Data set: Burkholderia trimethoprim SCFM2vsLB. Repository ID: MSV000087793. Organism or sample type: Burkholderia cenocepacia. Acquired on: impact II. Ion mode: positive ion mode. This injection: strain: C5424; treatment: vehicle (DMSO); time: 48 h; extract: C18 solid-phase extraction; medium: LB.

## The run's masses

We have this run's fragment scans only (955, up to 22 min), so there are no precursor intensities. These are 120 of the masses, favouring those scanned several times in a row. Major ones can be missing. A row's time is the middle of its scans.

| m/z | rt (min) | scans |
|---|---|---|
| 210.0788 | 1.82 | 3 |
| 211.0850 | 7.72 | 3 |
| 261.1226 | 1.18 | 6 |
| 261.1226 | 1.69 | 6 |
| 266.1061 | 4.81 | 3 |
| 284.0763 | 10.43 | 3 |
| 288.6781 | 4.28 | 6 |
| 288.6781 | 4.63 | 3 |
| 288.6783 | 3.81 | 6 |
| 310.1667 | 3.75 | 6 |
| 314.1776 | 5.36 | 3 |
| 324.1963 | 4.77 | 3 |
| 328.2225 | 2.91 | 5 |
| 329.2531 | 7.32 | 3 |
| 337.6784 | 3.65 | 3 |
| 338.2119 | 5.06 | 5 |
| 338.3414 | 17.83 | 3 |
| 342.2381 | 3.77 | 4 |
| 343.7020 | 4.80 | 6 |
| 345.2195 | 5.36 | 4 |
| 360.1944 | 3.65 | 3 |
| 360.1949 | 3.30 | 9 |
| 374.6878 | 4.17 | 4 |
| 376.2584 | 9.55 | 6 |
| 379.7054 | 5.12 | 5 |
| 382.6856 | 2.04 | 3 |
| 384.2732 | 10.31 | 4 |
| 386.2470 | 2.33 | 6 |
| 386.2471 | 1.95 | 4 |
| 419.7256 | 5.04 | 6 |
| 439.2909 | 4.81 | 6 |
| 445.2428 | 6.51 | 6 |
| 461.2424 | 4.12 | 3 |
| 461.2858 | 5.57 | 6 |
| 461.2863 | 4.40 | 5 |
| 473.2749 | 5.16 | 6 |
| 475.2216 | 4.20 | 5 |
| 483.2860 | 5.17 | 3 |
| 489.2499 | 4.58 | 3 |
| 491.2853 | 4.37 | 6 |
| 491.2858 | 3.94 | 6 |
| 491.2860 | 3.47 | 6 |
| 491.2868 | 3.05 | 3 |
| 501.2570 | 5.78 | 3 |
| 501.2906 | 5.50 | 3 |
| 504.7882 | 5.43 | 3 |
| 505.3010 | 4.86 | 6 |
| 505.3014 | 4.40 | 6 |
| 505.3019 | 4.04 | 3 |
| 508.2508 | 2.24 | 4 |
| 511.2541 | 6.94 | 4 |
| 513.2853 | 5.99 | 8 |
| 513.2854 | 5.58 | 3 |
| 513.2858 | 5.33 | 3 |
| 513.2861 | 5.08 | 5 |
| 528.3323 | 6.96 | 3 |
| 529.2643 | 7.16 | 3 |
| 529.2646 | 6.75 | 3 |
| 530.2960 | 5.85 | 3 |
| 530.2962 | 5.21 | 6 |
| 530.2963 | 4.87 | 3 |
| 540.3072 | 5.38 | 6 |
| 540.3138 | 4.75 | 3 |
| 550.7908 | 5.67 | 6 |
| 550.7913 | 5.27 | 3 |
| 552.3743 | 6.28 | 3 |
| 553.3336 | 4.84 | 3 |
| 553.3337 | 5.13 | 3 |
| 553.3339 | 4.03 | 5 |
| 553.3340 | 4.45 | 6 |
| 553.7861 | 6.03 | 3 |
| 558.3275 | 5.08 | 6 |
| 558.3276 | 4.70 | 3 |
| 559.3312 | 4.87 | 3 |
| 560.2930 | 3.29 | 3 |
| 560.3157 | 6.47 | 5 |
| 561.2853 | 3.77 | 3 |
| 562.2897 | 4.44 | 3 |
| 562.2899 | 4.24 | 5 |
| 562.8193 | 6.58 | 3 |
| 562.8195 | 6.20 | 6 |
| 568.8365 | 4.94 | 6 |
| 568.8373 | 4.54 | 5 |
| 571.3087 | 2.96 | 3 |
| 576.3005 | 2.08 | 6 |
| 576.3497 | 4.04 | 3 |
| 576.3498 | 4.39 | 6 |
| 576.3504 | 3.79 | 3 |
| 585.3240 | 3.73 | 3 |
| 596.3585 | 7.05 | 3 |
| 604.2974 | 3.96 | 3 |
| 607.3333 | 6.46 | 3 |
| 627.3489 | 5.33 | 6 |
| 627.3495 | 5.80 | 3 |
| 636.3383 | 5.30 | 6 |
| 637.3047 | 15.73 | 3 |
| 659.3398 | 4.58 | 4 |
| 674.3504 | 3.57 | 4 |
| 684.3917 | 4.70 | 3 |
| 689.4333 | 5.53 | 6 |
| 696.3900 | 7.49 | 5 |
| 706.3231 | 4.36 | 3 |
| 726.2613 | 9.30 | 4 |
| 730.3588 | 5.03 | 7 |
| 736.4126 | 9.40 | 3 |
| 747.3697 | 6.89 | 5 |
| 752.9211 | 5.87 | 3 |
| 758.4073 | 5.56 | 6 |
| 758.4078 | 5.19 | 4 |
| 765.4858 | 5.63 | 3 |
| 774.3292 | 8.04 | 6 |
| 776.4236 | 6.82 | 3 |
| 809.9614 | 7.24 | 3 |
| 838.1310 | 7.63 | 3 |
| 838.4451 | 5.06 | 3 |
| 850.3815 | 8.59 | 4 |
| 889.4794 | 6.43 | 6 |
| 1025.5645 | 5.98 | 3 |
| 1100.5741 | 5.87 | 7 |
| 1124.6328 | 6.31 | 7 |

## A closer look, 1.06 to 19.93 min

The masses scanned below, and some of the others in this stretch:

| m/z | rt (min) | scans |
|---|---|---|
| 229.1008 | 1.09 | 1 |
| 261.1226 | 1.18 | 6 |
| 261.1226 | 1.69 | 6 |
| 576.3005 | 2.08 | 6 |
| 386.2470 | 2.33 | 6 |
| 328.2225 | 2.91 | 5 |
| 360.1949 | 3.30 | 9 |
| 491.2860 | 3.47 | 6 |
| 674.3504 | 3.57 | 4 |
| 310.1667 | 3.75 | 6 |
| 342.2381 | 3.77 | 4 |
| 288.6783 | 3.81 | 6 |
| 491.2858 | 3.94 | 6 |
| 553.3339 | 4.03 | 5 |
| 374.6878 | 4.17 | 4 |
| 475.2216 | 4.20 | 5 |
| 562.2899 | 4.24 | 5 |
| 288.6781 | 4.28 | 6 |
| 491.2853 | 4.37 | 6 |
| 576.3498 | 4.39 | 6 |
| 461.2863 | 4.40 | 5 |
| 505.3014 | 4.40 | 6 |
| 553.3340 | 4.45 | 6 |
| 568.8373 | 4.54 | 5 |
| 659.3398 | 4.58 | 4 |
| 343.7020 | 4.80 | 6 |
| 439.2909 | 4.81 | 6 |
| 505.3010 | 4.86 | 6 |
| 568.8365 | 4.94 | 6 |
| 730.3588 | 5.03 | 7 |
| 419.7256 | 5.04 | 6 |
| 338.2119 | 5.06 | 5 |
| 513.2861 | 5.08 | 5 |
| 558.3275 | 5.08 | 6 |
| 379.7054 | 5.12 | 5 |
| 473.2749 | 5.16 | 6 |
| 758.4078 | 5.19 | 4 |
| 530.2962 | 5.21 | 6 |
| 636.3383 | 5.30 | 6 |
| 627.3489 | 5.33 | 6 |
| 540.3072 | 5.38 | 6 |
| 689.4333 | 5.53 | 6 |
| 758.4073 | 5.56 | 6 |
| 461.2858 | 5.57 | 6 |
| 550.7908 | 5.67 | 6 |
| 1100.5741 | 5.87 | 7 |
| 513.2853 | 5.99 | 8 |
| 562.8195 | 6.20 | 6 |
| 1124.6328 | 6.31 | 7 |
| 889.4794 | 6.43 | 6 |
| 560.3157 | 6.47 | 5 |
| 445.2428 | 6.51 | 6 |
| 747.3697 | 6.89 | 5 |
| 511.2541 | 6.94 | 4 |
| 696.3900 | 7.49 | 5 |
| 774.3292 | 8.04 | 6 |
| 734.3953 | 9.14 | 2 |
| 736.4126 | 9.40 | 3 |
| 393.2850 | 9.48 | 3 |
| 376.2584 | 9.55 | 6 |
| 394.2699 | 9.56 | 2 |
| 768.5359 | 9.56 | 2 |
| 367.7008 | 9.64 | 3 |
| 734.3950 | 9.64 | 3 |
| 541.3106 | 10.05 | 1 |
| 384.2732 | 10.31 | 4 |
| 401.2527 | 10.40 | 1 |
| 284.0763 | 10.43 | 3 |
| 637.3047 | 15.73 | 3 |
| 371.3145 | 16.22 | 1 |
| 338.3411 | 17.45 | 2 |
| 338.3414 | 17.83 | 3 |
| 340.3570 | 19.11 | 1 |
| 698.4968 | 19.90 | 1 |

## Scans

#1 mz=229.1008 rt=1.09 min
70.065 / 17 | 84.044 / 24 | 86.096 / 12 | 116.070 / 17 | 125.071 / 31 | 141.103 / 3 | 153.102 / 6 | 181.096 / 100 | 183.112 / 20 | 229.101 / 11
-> C10H17N2O2S+; most likely C10H16N2O2S as [M+H]+. No structure assigned.
Ranked candidates for C10H16N2O2S [M+H]+: cyclo(methionylpropyl), CSCCC1NC(=O)C2CCCN2C1=O, p=34% | not listed, p=66%
Peak formulas, by exact mass: 229.101: C10H17N2O2S+ precursor | 183.112: C9H15N2O2+ (loss of CH2S) | 181.096: C9H13N2O2+ (loss of CH4S) | 153.102: C8H13N2O+ (loss of C2H4OS) | 125.071: C6H9N2O+ | 116.070: C5H10NO2+ | 86.096: C5H12N+ | 84.044: C4H6NO+ | 70.065: C4H8N+

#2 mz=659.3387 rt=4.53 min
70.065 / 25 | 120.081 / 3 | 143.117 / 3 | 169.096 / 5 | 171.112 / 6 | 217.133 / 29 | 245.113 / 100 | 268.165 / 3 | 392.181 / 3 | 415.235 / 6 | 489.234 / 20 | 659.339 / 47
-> [M+H]+ of C32H46N6O9; probably CC(NC(=O)C(N)C(C)C)C(=O)N1CCCC1C(=O)NC(Cc1ccccc1)C(=O)N1CCCC1C(=O)NC(CCC(=O)O)C(=O)O or a near isomer.
Peak formulas, by exact mass: 659.339: C32H47N6O9+ precursor | 217.133: C13H17N2O+ | 171.112: C8H15N2O2+ | 169.096: C8H13N2O2+ | 70.065: C4H8N+

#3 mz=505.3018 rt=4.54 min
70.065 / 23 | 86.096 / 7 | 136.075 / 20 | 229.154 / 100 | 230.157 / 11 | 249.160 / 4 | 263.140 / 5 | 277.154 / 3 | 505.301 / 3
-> [M+H]+ of C26H40N4O6; a weak lead is CCC(C)C(NC(=O)C1CCCN1C(=O)C(NC(=O)C(N)Cc1ccc(O)cc1)C(C)CC)C(=O)O or something close to it.
Peak formulas, by exact mass: 505.301: C26H41N4O6+ precursor | 249.160: C14H21N2O2+ | 229.154: C11H21N2O3+ | 136.075: C8H10NO+ | 86.096: C5H12N+ | 70.065: C4H8N+

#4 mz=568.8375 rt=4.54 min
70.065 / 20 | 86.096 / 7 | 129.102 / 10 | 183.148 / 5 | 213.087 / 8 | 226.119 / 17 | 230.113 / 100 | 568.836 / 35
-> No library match. No confident formula. By mass alone: 86.096 C5H12N+, 70.065 C4H8N+. Often a marker: 70.065 (proline immonium); isomers are possible.

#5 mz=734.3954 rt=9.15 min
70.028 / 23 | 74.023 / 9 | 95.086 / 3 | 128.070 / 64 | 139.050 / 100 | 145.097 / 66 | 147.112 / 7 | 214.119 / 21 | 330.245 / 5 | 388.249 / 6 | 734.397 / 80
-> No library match. No confident formula. By mass alone: 74.023 C2H4NO2+, 70.028 C3H4NO+.

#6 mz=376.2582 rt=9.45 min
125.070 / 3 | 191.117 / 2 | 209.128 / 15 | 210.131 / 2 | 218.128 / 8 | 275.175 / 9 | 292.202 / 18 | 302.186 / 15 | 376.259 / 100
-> [M+H]+ of C21H33N3O3; best candidate, uncertain: CC(C)(C)C(=O)Nc1cc(NC(=O)C(C)(C)C)cc(NC(=O)C(C)(C)C)c1.
Ranked candidates for C21H33N3O3 [M+H]+: CC(C)(C)C(=O)Nc1cc(NC(=O)C(C)(C)C)cc(NC(=O)C(C)(C)C)c1, p=69% | not listed, p=31%
Peak formulas, by exact mass: 376.259: C21H34N3O3+ precursor | 302.186: C17H24N3O2+ (loss of C4H10O) | 275.175: C16H23N2O2+ | 218.128: C12H16N3O+ | 209.128: C11H17N2O2+ | 191.117: C11H15N2O+ | 125.070: C6H9N2O+

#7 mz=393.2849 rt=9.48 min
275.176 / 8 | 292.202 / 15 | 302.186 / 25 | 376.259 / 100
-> Elutes with scan 6, and together they fit one molecule, C21H33N3O3, as [M+H]+ there and [M+NH4]+ here. [M+NH4]+ of C21H33N3O3; best candidate, uncertain: CC(C)(C)C(=O)Nc1cc(NC(=O)C(C)(C)C)cc(NC(=O)C(C)(C)C)c1.
Ranked candidates for C21H33N3O3 [M+NH4]+: CC(C)(C)C(=O)Nc1cc(NC(=O)C(C)(C)C)cc(NC(=O)C(C)(C)C)c1, p=65% | not listed, p=35%
Peak formulas, by exact mass: 376.259: C21H34N3O3+ (loss of NH3) | 292.202: C16H26N3O2+ | 275.176: C16H23N2O2+

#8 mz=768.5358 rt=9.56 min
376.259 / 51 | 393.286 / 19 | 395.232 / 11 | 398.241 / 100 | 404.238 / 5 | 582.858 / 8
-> Comes out with scan 6, and together they fit one molecule, C21H33N3O3, as [M+H]+ there and [2M+NH4]+ here. [2M+NH4]+ of C21H33N3O3; best candidate, uncertain: CC(C)(C)C(=O)Nc1cc(NC(=O)C(C)(C)C)cc(NC(=O)C(C)(C)C)c1. This ion alone may not settle the call.

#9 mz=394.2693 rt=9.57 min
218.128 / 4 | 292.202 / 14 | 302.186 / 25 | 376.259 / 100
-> C21H36N3O4+; most likely C21H35N3O4 as [M+H]+. No structure assigned.
Ranked candidates for C21H35N3O4 [M+H]+: CC(C)(C)C(=O)NCC1OC(Cc2cc(CN3CCCCC3)on2)CCC1O (in silico), p=10% | not listed, p=90%
Peak formulas, by exact mass: 376.259: C21H34N3O3+ (loss of H2O) | 292.202: C16H26N3O2+ | 218.128: C12H16N3O+

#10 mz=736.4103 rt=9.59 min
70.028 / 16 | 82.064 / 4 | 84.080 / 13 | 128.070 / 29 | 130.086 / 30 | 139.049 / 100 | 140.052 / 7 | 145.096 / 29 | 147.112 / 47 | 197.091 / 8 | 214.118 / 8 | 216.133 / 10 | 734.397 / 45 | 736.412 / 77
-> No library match. No confident formula. By mass alone: 84.080 C5H10N+, 70.028 C3H4NO+.

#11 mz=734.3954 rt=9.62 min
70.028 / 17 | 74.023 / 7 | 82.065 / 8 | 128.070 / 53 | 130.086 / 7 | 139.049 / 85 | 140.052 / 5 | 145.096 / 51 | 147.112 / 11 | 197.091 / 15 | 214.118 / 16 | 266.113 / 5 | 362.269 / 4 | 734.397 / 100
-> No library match. No confident formula. By mass alone: 74.023 C2H4NO2+, 70.028 C3H4NO+.

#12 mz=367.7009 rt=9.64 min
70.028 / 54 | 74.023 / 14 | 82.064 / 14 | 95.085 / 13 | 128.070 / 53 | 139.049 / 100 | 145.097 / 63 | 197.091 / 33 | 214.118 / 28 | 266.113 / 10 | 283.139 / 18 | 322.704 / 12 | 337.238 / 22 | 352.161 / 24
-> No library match. No confident formula. By mass alone: 74.023 C2H4NO2+, 70.028 C3H4NO+.

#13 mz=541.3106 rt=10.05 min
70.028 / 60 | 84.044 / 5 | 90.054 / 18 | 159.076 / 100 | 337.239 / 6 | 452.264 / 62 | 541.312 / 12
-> Best ion formula, uncertain: C27H45N2O9+.
Peak formulas, by exact mass: 541.312: C27H45N2O9+ precursor | 452.264: C24H38NO7+ (loss of C3H7NO2) | 337.239: C20H33O4+ | 159.076: C6H11N2O3+ | 90.054: C3H8NO2+ | 84.044: C4H6NO+ | 70.028: C3H4NO+

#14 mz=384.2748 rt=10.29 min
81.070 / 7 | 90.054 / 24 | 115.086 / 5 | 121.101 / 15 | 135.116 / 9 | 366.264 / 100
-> C21H38NO5+; most likely C21H37NO5 as [M+H]+. No structure assigned. A better scan would help confirm this.
Peak formulas, by exact mass: 366.264: C21H36NO4+ (loss of H2O) | 135.116: C10H15+ | 121.101: C9H13+ | 90.054: C3H8NO2+ | 81.070: C6H9+

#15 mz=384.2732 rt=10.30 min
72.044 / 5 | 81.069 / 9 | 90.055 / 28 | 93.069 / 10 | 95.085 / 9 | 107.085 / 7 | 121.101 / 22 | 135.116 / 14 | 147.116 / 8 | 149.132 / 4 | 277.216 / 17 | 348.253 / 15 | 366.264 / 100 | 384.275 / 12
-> C21H38NO5+; most likely C21H37NO5 as [M+H]+. No structure assigned.
Peak formulas, by exact mass: 384.275: C21H38NO5+ precursor | 366.264: C21H36NO4+ (loss of H2O) | 348.253: C21H34NO3+ (loss of 2 H2O) | 277.216: C18H29O2+ | 147.116: C11H15+ | 135.116: C10H15+ | 121.101: C9H13+ | 107.085: C8H11+ | 95.085: C7H11+ | 93.069: C7H9+ | 90.055: C3H8NO2+ | 81.069: C6H9+ | 72.044: C3H6NO+

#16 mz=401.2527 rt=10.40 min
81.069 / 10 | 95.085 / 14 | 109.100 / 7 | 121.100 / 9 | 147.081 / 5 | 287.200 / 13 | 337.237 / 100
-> C21H37O7+; most likely C21H36O7 as [M+H]+. No structure assigned. A better scan would help confirm this.
Peak formulas, by exact mass: 337.237: C20H33O4+ (loss of CH2O2 + H2O) | 287.200: C19H27O2+ | 147.081: C10H11O+ | 121.100: C9H13+ | 109.100: C8H13+ | 95.085: C7H11+ | 81.069: C6H9+

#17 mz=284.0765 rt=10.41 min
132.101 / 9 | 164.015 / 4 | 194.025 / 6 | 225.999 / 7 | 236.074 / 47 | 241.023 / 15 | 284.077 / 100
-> C13H18NO2S2+; most likely C13H17NO2S2 as [M+H]+. No structure assigned.
Peak formulas, by exact mass: 284.077: C13H18NO2S2+ precursor | 236.074: C12H14NO2S+ (loss of CH4S) | 225.999: C9H8NO2S2+ (loss of C4H10) | 194.025: C9H8NO2S+ (loss of C4H10S) | 164.015: C8H6NOS+ | 132.101: C6H14NO2+

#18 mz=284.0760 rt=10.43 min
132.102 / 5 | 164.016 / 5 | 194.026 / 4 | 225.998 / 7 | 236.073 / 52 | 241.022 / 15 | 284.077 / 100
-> C13H18NO2S2+; most likely C13H17NO2S2 as [M+H]+. No structure assigned.
Peak formulas, by exact mass: 284.077: C13H18NO2S2+ precursor | 236.073: C12H14NO2S+ (loss of CH4S) | 225.998: C9H8NO2S2+ (loss of C4H10) | 194.026: C9H8NO2S+ (loss of C4H10S) | 164.016: C8H6NOS+ | 132.102: C6H14NO2+

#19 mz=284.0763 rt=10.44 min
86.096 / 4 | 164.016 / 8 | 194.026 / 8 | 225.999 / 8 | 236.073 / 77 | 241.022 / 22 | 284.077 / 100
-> C13H18NO2S2+; most likely C13H17NO2S2 as [M+H]+. No structure assigned.
Peak formulas, by exact mass: 284.077: C13H18NO2S2+ precursor | 236.073: C12H14NO2S+ (loss of CH4S) | 225.999: C9H8NO2S2+ (loss of C4H10) | 194.026: C9H8NO2S+ (loss of C4H10S) | 164.016: C8H6NOS+ | 86.096: C5H12N+

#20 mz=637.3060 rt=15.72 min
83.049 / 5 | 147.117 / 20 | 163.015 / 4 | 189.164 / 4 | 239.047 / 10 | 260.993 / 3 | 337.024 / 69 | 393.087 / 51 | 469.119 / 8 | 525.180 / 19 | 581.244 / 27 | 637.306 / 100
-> C33H51O8P2+; most likely C33H50O8P2 as [M+H]+. No structure assigned.
Ranked candidates for C33H50O8P2 [M+H]+: CC(C)(C)c1ccc(OP2(=O)OCC3(CO2)COP(=O)(Oc2ccc(C(C)(C)C)cc2C(C)(C)C)OC3)c(C(C)(C)C)c1, p=48% | not listed, p=52%
Peak formulas, by exact mass: 637.306: C33H51O8P2+ precursor | 581.244: C29H43O8P2+ (loss of C4H8) | 525.180: C25H35O8P2+ | 469.119: C21H27O8P2+ | 393.087: C15H23O8P2+ | 189.164: C14H21+ | 147.117: C11H15+ | 83.049: C5H7O+

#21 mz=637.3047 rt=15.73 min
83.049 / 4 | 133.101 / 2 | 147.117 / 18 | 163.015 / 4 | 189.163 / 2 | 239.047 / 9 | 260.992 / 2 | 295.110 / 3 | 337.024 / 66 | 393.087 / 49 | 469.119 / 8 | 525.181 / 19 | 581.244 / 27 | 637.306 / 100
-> [M+H]+ of C33H50O8P2; best candidate, uncertain: CC(C)(C)c1ccc(OP2(=O)OCC3(CO2)COP(=O)(Oc2ccc(C(C)(C)C)cc2C(C)(C)C)OC3)c(C(C)(C)C)c1.
Ranked candidates for C33H50O8P2 [M+H]+: CC(C)(C)c1ccc(OP2(=O)OCC3(CO2)COP(=O)(Oc2ccc(C(C)(C)C)cc2C(C)(C)C)OC3)c(C(C)(C)C)c1, p=64% | not listed, p=36%
Peak formulas, by exact mass: 637.306: C33H51O8P2+ precursor | 581.244: C29H43O8P2+ (loss of C4H8) | 525.181: C25H35O8P2+ | 469.119: C21H27O8P2+ | 393.087: C15H23O8P2+ | 147.117: C11H15+ | 83.049: C5H7O+

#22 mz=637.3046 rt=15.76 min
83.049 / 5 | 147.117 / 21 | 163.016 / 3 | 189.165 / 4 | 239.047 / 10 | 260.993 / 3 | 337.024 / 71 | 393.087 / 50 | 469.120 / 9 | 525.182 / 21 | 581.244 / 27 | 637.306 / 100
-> [M+H]+ of C33H50O8P2; best candidate, uncertain: CC(C)(C)c1ccc(OP2(=O)OCC3(CO2)COP(=O)(Oc2ccc(C(C)(C)C)cc2C(C)(C)C)OC3)c(C(C)(C)C)c1.
Ranked candidates for C33H50O8P2 [M+H]+: CC(C)(C)c1ccc(OP2(=O)OCC3(CO2)COP(=O)(Oc2ccc(C(C)(C)C)cc2C(C)(C)C)OC3)c(C(C)(C)C)c1, p=64% | not listed, p=36%
Peak formulas, by exact mass: 637.306: C33H51O8P2+ precursor | 581.244: C29H43O8P2+ (loss of C4H8) | 525.182: C25H35O8P2+ | 469.120: C21H27O8P2+ | 393.087: C15H23O8P2+ | 189.165: C14H21+ | 147.117: C11H15+ | 83.049: C5H7O+

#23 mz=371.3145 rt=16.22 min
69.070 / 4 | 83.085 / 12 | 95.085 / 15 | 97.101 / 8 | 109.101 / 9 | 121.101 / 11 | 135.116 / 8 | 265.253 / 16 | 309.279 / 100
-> [M+H]+ of C22H42O4; a weak lead is 2-(2-hydroxyethoxy)ethyl (Z)-octadec-9-enoate, CCCCCCCCC=CCCCCCCCC(=O)OCCOCCO or something close to it. Likely class: Fatty Acyls.
Peak formulas, by exact mass: 309.279: C20H37O2+ (loss of C2H6O2) | 265.253: C18H33O+ | 135.116: C10H15+ | 121.101: C9H13+ | 109.101: C8H13+ | 97.101: C7H13+ | 95.085: C7H11+ | 83.085: C6H11+ | 69.070: C5H9+

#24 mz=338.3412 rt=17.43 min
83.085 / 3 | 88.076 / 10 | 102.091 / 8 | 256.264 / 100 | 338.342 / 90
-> [M+H]+ of C22H43NO; probably N-cyclohexylhexadecanamide, CCCCCCCCCCCCCCCC(=O)NC1CCCCC1 or a near isomer.
Peak formulas, by exact mass: 338.342: C22H44NO+ precursor | 256.264: C16H34NO+ (loss of C6H10) | 102.091: C5H12NO+ | 88.076: C4H10NO+

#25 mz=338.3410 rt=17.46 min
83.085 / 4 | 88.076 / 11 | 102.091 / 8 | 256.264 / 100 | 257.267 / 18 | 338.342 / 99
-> [M+H]+ of C22H43NO; probably N-cyclohexylhexadecanamide, CCCCCCCCCCCCCCCC(=O)NC1CCCCC1 or a near isomer.
Peak formulas, by exact mass: 338.342: C22H44NO+ precursor | 256.264: C16H34NO+ (loss of C6H10) | 102.091: C5H12NO+ | 88.076: C4H10NO+

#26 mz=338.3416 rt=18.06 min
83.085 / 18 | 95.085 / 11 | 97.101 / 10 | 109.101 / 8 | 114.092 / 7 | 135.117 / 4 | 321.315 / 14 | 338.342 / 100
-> A weak lead: FA 22:1 amide, C22H43NO, [M+H]+.
Peak formulas, by exact mass: 338.342: C22H44NO+ precursor | 321.315: C22H41O+ (loss of NH3) | 135.117: C10H15+ | 114.092: C6H12NO+ | 109.101: C8H13+ | 97.101: C7H13+ | 95.085: C7H11+ | 83.085: C6H11+

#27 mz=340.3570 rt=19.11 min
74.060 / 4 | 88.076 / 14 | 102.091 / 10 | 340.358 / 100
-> [M+H]+ of C22H45NO; a weak lead is Docosanamide, CCCCCCCCCCCCCCCCCCCCCC(N)=O or something close to it. Likely class: Fatty Acyls.
Peak formulas, by exact mass: 340.358: C22H46NO+ precursor | 102.091: C5H12NO+ | 88.076: C4H10NO+ | 74.060: C3H8NO+

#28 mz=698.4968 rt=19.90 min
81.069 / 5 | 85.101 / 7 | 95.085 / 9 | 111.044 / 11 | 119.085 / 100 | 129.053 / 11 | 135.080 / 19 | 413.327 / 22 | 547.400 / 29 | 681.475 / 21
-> Best ion formula, uncertain: C42H68NO7+.
Peak formulas, by exact mass: 681.475: C42H65O7+ (loss of NH3) | 547.400: C33H55O6+ | 135.080: C9H11O+ | 129.053: C6H9O3+ | 119.085: C9H11+ | 111.044: C6H7O2+ | 95.085: C7H11+ | 85.101: C6H13+ | 81.069: C6H9+

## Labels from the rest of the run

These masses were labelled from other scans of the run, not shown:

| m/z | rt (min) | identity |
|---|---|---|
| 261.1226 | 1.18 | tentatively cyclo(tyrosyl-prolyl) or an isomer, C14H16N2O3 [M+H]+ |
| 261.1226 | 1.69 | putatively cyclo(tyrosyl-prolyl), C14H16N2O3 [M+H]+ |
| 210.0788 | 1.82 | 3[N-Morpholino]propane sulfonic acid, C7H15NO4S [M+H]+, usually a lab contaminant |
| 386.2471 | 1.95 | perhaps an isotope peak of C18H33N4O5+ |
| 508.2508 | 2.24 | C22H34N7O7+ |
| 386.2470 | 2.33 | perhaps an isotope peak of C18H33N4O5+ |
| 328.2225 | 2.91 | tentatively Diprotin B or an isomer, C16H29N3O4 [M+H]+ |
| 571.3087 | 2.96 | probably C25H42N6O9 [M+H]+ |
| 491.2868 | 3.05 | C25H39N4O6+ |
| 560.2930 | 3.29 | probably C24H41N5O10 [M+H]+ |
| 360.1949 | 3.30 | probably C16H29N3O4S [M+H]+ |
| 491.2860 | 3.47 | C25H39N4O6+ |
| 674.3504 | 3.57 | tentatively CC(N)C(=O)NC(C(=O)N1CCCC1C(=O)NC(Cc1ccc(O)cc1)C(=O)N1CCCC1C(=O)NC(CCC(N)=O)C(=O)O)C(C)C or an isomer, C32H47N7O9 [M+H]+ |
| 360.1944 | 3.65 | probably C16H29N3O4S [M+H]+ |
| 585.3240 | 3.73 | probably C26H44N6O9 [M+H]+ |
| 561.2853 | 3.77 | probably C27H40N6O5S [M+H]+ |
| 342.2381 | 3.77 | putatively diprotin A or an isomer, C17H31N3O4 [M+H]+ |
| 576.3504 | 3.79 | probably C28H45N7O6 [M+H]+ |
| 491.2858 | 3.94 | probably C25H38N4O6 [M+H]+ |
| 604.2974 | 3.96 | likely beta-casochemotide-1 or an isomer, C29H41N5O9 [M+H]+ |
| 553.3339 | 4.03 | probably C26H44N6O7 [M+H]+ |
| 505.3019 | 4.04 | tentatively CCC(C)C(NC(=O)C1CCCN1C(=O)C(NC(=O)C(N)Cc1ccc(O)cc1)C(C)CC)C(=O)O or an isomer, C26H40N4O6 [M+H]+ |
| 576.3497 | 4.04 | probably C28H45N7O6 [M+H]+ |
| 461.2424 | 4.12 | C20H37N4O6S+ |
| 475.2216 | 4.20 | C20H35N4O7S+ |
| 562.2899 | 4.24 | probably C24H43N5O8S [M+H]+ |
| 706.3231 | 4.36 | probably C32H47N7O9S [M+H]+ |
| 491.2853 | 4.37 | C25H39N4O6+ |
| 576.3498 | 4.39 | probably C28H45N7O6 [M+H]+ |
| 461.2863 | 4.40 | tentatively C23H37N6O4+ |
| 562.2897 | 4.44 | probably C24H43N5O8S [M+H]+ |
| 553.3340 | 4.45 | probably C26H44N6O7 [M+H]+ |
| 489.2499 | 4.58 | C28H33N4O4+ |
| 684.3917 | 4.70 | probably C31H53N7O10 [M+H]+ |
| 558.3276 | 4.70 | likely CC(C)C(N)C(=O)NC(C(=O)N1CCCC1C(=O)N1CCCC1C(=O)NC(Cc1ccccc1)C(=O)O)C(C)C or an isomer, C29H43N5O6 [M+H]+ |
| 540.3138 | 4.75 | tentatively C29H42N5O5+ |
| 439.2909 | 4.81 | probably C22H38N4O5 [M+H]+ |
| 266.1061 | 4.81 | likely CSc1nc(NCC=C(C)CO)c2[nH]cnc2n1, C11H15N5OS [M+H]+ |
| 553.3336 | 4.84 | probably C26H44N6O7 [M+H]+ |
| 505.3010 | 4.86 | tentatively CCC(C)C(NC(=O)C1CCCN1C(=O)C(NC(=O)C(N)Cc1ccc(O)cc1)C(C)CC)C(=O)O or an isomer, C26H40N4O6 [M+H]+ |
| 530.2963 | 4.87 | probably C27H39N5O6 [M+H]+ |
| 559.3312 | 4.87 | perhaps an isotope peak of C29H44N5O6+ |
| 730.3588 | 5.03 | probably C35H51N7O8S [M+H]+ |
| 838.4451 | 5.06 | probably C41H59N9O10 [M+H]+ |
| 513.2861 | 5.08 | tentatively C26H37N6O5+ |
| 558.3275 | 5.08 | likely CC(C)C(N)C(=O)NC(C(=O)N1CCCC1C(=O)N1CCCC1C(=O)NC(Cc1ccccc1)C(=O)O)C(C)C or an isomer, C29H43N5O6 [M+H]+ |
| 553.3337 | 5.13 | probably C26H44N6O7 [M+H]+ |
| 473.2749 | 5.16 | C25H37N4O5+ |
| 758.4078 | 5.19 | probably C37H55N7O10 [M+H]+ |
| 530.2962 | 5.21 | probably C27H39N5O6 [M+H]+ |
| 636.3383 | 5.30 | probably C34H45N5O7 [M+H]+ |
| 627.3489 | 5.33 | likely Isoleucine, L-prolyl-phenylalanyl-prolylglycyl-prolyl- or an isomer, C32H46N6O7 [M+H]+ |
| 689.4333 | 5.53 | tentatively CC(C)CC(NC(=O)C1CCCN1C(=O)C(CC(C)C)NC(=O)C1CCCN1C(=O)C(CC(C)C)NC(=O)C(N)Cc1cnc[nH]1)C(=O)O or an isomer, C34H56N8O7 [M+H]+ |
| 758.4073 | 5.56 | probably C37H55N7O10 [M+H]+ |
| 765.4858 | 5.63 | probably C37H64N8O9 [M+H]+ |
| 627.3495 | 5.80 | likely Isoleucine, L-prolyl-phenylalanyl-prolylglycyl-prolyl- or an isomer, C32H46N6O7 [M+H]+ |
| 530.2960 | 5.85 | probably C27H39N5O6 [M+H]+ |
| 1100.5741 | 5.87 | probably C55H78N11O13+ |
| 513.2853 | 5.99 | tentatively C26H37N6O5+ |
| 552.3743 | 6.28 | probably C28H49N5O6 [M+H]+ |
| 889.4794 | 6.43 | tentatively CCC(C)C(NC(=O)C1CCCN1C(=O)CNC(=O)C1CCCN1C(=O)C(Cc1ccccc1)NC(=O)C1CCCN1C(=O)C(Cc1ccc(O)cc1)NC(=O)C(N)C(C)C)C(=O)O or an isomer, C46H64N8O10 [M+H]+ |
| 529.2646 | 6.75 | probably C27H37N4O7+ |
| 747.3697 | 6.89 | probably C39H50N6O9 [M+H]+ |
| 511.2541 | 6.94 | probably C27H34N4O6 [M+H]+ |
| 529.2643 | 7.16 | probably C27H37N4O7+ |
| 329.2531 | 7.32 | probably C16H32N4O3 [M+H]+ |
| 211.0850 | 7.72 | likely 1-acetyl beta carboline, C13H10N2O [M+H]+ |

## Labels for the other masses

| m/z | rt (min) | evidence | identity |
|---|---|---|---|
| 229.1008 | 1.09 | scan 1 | probably C10H16N2O2S [M+H]+ |
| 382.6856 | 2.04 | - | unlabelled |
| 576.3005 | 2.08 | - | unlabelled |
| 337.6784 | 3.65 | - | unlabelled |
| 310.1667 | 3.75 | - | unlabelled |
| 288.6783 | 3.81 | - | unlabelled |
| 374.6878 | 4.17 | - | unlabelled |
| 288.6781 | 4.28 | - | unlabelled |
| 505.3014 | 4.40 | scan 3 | tentatively CCC(C)C(NC(=O)C1CCCN1C(=O)C(NC(=O)C(N)Cc1ccc(O)cc1)C(C)CC)C(=O)O or an isomer, C26H40N4O6 [M+H]+ |
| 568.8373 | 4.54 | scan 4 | unlabelled |
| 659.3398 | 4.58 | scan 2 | likely CC(NC(=O)C(N)C(C)C)C(=O)N1CCCC1C(=O)NC(Cc1ccccc1)C(=O)N1CCCC1C(=O)NC(CCC(=O)O)C(=O)O or an isomer, C32H46N6O9 [M+H]+ |
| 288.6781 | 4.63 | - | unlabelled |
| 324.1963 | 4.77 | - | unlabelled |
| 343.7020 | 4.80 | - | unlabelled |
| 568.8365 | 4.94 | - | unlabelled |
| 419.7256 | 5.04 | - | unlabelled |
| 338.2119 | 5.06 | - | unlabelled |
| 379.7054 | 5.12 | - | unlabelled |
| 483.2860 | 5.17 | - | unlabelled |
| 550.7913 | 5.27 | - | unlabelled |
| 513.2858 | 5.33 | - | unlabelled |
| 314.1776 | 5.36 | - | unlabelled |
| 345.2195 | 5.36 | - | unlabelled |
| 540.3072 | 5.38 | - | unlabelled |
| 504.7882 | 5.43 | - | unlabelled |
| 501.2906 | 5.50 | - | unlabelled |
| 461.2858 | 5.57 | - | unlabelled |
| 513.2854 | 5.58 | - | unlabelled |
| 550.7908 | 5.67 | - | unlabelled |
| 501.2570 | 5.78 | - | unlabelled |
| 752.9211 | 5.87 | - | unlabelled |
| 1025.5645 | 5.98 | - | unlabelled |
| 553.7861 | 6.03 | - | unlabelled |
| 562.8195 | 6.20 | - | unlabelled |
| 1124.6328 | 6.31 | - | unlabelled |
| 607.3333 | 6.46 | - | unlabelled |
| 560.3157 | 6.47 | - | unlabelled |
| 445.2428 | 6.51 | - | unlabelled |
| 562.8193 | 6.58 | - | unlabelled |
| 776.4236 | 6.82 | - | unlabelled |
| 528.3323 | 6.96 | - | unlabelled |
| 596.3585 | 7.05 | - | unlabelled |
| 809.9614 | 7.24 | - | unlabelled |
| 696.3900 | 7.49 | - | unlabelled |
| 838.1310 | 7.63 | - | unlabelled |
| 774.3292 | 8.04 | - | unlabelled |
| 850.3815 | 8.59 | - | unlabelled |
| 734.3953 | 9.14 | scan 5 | unlabelled |
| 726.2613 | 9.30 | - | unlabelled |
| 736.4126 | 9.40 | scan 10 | unlabelled |
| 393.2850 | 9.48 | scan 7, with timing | probably [M+NH4]+ of the molecule that gives 376.2584 (C21H33N3O3), usually a lab contaminant |
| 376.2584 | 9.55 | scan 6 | tentatively CC(C)(C)C(=O)Nc1cc(NC(=O)C(C)(C)C)cc(NC(=O)C(C)(C)C)c1, C21H33N3O3 [M+H]+, usually a lab contaminant |
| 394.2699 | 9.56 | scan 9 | probably C21H35N3O4 [M+H]+ |
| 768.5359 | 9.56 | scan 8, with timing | probably [2M+NH4]+ of the molecule that gives 376.2584 (C21H33N3O3), usually a lab contaminant |
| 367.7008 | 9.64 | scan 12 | unlabelled |
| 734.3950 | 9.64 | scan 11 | unlabelled |
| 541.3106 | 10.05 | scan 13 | tentatively C27H45N2O9+ |
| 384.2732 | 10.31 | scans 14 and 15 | probably C21H37NO5 [M+H]+ |
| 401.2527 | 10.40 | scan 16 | probably C21H36O7 [M+H]+ |
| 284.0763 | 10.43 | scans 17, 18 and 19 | probably C13H17NO2S2 [M+H]+ |
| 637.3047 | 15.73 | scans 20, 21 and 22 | tentatively CC(C)(C)c1ccc(OP2(=O)OCC3(CO2)COP(=O)(Oc2ccc(C(C)(C)C)cc2C(C)(C)C)OC3)c(C(C)(C)C)c1, C33H50O8P2 [M+H]+, usually a lab contaminant |
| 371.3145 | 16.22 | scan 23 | tentatively 2-(2-hydroxyethoxy)ethyl (Z)-octadec-9-enoate or an isomer, C22H42O4 [M+H]+, usually a lab contaminant |
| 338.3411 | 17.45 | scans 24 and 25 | likely N-cyclohexylhexadecanamide or an isomer, C22H43NO [M+H]+, usually a lab contaminant |
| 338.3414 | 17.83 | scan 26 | tentatively FA 22:1 amide, C22H43NO [M+H]+, usually a lab contaminant |
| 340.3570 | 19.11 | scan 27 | tentatively Docosanamide or an isomer, C22H45NO [M+H]+, usually a lab contaminant |
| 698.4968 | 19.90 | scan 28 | tentatively C42H68NO7+ |

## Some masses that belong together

- At 9.55 min, 3 masses probably come from one molecule, tentatively CC(C)(C)C(=O)Nc1cc(NC(=O)C(C)(C)C)cc(NC(=O)C(C)(C)C)c1 (C21H33N3O3), usually a lab contaminant: 376.2584 [M+H]+, 393.2850 [M+NH4]+ and 768.5359 [2M+NH4]+.